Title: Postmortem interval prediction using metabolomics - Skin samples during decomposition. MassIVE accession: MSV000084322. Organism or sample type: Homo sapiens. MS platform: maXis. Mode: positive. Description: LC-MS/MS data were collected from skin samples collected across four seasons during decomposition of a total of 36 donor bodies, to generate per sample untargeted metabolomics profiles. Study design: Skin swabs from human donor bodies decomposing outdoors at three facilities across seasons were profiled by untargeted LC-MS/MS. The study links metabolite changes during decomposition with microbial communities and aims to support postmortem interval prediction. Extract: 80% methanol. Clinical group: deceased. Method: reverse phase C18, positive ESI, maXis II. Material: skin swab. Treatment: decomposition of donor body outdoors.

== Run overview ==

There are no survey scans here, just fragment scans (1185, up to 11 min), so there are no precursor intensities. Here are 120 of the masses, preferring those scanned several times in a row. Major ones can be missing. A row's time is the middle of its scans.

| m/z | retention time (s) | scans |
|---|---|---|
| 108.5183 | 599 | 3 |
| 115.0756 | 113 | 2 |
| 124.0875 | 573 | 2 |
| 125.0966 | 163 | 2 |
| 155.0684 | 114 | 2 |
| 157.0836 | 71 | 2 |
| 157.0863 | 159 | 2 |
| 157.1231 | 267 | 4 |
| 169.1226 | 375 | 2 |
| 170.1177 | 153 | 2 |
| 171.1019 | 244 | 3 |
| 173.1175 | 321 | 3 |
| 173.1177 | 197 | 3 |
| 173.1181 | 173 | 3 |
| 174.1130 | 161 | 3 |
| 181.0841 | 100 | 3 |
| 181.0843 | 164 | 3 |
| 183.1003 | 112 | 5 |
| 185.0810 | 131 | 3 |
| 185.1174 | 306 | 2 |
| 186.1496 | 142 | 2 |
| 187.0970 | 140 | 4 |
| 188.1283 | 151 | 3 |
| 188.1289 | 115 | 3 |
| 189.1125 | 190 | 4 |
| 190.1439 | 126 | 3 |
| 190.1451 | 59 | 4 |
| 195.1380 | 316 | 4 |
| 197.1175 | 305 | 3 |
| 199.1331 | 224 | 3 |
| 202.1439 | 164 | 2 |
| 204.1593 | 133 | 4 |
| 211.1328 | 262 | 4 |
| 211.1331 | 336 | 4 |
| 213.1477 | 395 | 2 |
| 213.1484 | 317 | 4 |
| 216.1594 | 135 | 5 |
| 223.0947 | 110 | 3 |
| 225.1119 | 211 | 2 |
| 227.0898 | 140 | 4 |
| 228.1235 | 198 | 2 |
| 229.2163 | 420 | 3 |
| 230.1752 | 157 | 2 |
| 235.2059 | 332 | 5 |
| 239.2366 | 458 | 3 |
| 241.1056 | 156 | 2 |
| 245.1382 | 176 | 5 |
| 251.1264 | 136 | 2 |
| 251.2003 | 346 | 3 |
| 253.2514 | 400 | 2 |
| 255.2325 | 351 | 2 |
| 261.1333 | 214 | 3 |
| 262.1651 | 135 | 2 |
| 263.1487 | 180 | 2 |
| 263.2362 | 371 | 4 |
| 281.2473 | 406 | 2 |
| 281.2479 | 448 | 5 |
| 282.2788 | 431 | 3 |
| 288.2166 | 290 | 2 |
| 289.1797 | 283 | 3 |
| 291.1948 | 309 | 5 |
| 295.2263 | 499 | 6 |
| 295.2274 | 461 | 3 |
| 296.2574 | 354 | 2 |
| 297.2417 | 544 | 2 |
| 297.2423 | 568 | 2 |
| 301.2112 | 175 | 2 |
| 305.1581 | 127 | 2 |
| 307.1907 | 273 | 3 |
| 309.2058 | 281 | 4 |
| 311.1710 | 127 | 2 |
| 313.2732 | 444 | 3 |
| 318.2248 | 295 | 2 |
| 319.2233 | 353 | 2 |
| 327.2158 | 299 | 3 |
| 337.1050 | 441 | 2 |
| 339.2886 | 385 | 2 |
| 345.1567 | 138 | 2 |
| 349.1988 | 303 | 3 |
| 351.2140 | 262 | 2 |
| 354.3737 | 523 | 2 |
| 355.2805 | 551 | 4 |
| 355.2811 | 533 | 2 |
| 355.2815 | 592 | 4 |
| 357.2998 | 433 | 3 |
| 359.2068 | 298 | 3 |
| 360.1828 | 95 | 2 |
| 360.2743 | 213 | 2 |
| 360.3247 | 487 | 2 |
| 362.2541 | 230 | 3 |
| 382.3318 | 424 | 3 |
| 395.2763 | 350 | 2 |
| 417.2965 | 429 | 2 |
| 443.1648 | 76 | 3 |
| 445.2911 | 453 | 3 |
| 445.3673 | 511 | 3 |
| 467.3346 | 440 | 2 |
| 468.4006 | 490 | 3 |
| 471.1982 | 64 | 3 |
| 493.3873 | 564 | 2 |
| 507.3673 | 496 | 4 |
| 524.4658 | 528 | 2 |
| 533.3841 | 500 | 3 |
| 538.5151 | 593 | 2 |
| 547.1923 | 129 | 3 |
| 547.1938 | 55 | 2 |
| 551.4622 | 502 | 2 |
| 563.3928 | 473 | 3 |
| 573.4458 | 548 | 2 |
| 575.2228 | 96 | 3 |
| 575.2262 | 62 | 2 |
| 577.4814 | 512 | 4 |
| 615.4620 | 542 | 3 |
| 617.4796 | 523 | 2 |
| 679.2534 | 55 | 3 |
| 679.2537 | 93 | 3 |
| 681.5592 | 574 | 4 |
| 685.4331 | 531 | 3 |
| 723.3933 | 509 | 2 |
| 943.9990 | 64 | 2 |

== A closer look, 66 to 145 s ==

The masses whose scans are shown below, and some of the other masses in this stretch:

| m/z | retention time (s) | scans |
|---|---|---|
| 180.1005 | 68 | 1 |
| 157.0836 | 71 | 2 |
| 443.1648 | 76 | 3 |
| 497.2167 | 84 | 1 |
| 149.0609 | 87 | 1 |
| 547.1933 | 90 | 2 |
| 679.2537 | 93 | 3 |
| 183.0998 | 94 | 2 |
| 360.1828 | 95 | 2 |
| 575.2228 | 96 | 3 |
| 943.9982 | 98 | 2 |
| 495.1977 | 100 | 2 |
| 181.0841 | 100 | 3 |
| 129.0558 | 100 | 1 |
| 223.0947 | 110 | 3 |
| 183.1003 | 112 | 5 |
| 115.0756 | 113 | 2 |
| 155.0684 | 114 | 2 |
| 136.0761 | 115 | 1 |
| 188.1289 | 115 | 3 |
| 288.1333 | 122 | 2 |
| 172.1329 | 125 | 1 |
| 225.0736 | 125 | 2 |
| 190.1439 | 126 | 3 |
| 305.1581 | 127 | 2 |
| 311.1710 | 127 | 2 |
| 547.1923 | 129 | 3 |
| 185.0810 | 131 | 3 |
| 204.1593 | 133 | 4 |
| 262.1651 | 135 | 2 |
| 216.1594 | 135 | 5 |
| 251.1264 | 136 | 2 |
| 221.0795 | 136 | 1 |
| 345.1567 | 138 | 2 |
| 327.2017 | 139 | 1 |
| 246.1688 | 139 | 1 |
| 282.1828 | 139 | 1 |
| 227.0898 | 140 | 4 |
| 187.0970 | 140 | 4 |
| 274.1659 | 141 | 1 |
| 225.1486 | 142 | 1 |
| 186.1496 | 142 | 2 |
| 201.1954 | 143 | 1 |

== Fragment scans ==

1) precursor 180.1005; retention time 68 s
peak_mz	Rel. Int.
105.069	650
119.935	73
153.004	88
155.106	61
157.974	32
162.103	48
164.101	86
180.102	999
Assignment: Best ion formula, uncertain: C10H14NO2+. (p = 0.65).
Peak formulas, by exact mass:
180.102 = C10H14NO2+ (precursor)
105.069 = C8H9+ (loss of C2H5NO2)

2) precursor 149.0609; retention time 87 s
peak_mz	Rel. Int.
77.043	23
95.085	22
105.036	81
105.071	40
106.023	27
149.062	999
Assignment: Best ion formula, uncertain: C9H9O2+. A better scan would help confirm this.

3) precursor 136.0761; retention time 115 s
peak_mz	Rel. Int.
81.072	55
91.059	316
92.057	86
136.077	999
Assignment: The ion is C8H10NO+. A better scan would help confirm this.

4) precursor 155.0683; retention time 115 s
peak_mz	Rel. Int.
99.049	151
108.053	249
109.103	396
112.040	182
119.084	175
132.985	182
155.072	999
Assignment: Best ion formula, uncertain: C8H11O3+. A better scan would help confirm this.

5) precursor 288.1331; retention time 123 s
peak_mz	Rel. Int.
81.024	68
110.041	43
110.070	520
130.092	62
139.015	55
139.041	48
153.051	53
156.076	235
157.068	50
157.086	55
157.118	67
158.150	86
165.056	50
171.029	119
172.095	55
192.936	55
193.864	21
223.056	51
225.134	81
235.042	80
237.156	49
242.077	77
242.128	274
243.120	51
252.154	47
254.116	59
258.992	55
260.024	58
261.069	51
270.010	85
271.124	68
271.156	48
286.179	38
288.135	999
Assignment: Best ion formula, uncertain: C15H18N3O3+. (p = 0.90).
Peak formulas, by exact mass:
288.135 = C15H18N3O3+ (precursor)
242.128 = C14H16N3O+ (loss of CH2O2)
172.095 = C8H14NO3+ (loss of C7H4N2)
165.056 = C9H9O3+ (loss of C6H9N3)
157.086 = C8H13O3+ (loss of C7H5N3)
156.076 = C6H10N3O2+ (loss of C9H8O)
139.015 = C5H3N2O3+ (loss of C10H15N)
110.070 = C5H8N3+ (loss of C10H10O3)

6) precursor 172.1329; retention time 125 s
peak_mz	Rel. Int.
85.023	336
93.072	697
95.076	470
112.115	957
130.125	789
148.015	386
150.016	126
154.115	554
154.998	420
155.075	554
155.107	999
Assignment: Neutral losses: NH3 to 155.107. Small ions: 130.125 C7H16NO+.

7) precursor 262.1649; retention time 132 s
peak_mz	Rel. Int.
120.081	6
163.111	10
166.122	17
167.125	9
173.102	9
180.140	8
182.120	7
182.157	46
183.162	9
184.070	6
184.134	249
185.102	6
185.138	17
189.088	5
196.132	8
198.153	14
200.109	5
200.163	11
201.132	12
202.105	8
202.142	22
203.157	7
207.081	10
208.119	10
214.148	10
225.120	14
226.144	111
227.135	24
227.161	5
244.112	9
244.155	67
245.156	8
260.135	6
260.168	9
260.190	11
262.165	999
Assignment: Best ion formula, uncertain: C12H24NO5+. (p = 0.81).
Peak formulas, by exact mass:
262.165 = C12H24NO5+ (precursor)
244.155 = C12H22NO4+ (loss of H2O)
226.144 = C12H20NO3+ (loss of 2 H2O)
208.119 = C8H18NO5+ (loss of C4H6)
200.163 = C11H22NO2+ (loss of CH2O3)
184.134 = C10H18NO2+ (loss of C2H6O3)
166.122 = C10H16NO+
163.111 = C11H15O+
Structure candidates for C12H23NO5 [M+H]+, most likely first:
CC(=O)NC(=C(O)C(O)CCO)C(O)C(C)(C)C: 0.15
CC(=O)NC1C(O)C(O)C(CO)OC1C(C)(C)C: 0.05
CC(=O)NC1C(CO)OC(CC(C)C)C(O)C1O: 0.03
something else: 0.77

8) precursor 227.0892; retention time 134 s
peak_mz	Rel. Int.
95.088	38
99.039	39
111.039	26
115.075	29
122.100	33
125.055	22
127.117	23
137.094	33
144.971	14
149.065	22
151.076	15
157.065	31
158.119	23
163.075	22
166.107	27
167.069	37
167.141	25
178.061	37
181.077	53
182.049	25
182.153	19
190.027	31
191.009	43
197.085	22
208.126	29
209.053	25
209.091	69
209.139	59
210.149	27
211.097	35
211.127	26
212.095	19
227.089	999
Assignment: Best ion formula, uncertain: C11H15O5+. A better scan would help confirm this.

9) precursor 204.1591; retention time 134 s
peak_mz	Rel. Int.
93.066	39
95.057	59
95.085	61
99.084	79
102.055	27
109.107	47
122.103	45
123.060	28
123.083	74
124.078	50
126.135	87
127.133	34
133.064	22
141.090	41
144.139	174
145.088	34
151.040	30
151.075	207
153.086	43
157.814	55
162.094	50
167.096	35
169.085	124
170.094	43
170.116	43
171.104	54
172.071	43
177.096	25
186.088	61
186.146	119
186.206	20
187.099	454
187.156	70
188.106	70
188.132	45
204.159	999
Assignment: Best ion formula, uncertain: C10H22NO3+. A better scan would help confirm this.

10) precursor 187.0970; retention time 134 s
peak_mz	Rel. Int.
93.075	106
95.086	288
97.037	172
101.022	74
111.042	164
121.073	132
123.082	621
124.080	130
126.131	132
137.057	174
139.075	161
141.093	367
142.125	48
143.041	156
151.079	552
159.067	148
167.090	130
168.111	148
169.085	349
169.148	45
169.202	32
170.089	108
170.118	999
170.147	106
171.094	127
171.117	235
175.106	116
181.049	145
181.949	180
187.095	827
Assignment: The ion is C9H15O4+. A better scan would help confirm this.

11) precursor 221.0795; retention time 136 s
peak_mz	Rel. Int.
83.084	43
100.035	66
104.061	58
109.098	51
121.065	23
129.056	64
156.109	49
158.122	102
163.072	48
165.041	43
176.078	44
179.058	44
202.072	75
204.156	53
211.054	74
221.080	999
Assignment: Best ion formula, uncertain: C10H14NaO4+. This ion alone may not settle the call.

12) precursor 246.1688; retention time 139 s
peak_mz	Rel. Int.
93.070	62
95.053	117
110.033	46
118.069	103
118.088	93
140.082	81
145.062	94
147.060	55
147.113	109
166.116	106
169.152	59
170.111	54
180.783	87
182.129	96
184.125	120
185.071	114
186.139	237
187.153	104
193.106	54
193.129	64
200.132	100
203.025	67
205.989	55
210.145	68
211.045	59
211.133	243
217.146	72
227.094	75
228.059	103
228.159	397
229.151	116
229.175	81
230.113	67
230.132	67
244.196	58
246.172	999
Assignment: Best ion formula, uncertain: C12H24NO4+.

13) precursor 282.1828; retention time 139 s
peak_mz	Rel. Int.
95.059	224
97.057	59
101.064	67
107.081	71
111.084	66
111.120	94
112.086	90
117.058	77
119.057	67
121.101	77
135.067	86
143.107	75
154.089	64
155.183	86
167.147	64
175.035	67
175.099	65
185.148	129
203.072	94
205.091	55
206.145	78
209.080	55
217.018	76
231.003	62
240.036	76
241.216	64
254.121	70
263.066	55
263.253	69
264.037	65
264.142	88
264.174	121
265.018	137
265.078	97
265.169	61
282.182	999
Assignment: Best ion formula, uncertain: C14H24N3O3+. A better scan would help confirm this.

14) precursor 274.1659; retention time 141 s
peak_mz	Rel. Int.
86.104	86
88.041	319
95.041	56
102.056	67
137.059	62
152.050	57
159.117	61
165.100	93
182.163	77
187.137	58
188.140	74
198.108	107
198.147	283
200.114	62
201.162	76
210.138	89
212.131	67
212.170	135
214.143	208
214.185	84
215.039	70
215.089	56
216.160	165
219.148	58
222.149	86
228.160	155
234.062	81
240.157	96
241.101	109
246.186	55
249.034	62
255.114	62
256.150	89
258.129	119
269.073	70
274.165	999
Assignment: Best ion formula, uncertain: C13H24NO5+. A better scan would help confirm this.

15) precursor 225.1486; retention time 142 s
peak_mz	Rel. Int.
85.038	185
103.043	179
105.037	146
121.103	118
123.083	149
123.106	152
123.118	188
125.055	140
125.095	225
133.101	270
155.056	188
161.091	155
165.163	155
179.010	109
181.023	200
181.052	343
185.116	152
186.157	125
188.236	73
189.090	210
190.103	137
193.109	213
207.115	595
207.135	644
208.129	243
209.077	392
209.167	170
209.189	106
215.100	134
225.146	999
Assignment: Best ion formula, uncertain: C13H21O3+. A better scan would help confirm this. Some main peaks are unassigned, so the spectrum may be mixed.

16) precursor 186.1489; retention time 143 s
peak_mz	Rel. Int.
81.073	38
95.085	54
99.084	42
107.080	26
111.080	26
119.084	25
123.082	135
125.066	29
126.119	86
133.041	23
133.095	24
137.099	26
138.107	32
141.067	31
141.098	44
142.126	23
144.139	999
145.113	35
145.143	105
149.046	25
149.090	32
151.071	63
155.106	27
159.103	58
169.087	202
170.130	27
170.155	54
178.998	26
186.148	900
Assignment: C10H20NO2+; most likely C10H19NO2 as [M+H]+. No structure assigned. (p = 0.81).
Peak formulas, by exact mass:
186.148 = C10H20NO2+ (precursor)
144.139 = C8H18NO+ (loss of C2H2O)
123.082 = C8H11O+
95.085 = C7H11+ (loss of C3H9NO2)

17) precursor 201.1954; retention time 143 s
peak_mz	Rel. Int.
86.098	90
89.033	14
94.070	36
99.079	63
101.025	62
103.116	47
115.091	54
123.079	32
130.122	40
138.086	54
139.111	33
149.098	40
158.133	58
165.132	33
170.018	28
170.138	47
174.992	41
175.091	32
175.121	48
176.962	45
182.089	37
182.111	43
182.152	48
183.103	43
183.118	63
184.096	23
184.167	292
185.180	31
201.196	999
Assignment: The ion is C11H25N2O+. A better scan would help confirm this.

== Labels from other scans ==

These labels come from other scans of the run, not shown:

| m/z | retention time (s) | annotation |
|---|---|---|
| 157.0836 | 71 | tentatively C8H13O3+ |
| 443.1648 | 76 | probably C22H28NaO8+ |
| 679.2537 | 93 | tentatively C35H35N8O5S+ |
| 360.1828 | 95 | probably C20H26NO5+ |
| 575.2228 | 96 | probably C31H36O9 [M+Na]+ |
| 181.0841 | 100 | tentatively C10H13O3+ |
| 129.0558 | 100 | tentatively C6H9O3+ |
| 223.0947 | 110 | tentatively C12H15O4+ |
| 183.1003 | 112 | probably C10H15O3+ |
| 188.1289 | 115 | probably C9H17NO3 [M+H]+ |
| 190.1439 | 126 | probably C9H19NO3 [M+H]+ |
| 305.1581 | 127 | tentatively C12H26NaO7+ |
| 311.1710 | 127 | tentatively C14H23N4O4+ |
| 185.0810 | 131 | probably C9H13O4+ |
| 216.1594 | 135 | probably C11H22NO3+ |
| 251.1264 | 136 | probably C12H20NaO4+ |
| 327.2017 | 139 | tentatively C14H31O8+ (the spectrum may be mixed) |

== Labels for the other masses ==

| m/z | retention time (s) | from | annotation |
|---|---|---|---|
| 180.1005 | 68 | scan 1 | tentatively C10H14NO2+ |
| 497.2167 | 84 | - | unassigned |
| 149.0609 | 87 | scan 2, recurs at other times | tentatively C9H9O2+ (perhaps background, or a peak's tail) |
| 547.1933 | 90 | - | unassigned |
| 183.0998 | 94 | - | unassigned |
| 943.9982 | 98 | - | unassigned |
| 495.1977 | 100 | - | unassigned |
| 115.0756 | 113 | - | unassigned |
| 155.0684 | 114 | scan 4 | tentatively C8H11O3+ |
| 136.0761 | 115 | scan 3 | probably C8H10NO+ |
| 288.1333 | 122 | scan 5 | tentatively C15H18N3O3+ |
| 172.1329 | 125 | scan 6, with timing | probably [M+H-H2O]+ of the molecule that gives 190.1439 (C9H19NO3) |
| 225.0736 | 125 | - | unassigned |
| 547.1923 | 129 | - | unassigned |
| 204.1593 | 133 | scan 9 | tentatively C10H22NO3+ |
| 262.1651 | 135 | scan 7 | tentatively C12H24NO5+ |
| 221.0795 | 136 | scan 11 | tentatively C10H14NaO4+ |
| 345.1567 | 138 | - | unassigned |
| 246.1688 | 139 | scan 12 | tentatively C12H24NO4+ |
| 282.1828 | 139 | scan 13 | tentatively C14H24N3O3+ |
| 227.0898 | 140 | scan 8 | tentatively C11H15O5+ |
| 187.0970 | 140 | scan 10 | probably C9H15O4+ |
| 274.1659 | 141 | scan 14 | tentatively C13H24NO5+ |
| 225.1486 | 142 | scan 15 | tentatively C13H21O3+ (the spectrum may be mixed) |
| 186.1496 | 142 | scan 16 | probably C10H19NO2 [M+H]+ |
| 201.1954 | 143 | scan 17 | probably C11H25N2O+ |

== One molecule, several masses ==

- At 126 s, 2 masses probably come from one molecule, C9H19NO3: 190.1439 [M+H]+ and 172.1329 [M+H-H2O]+.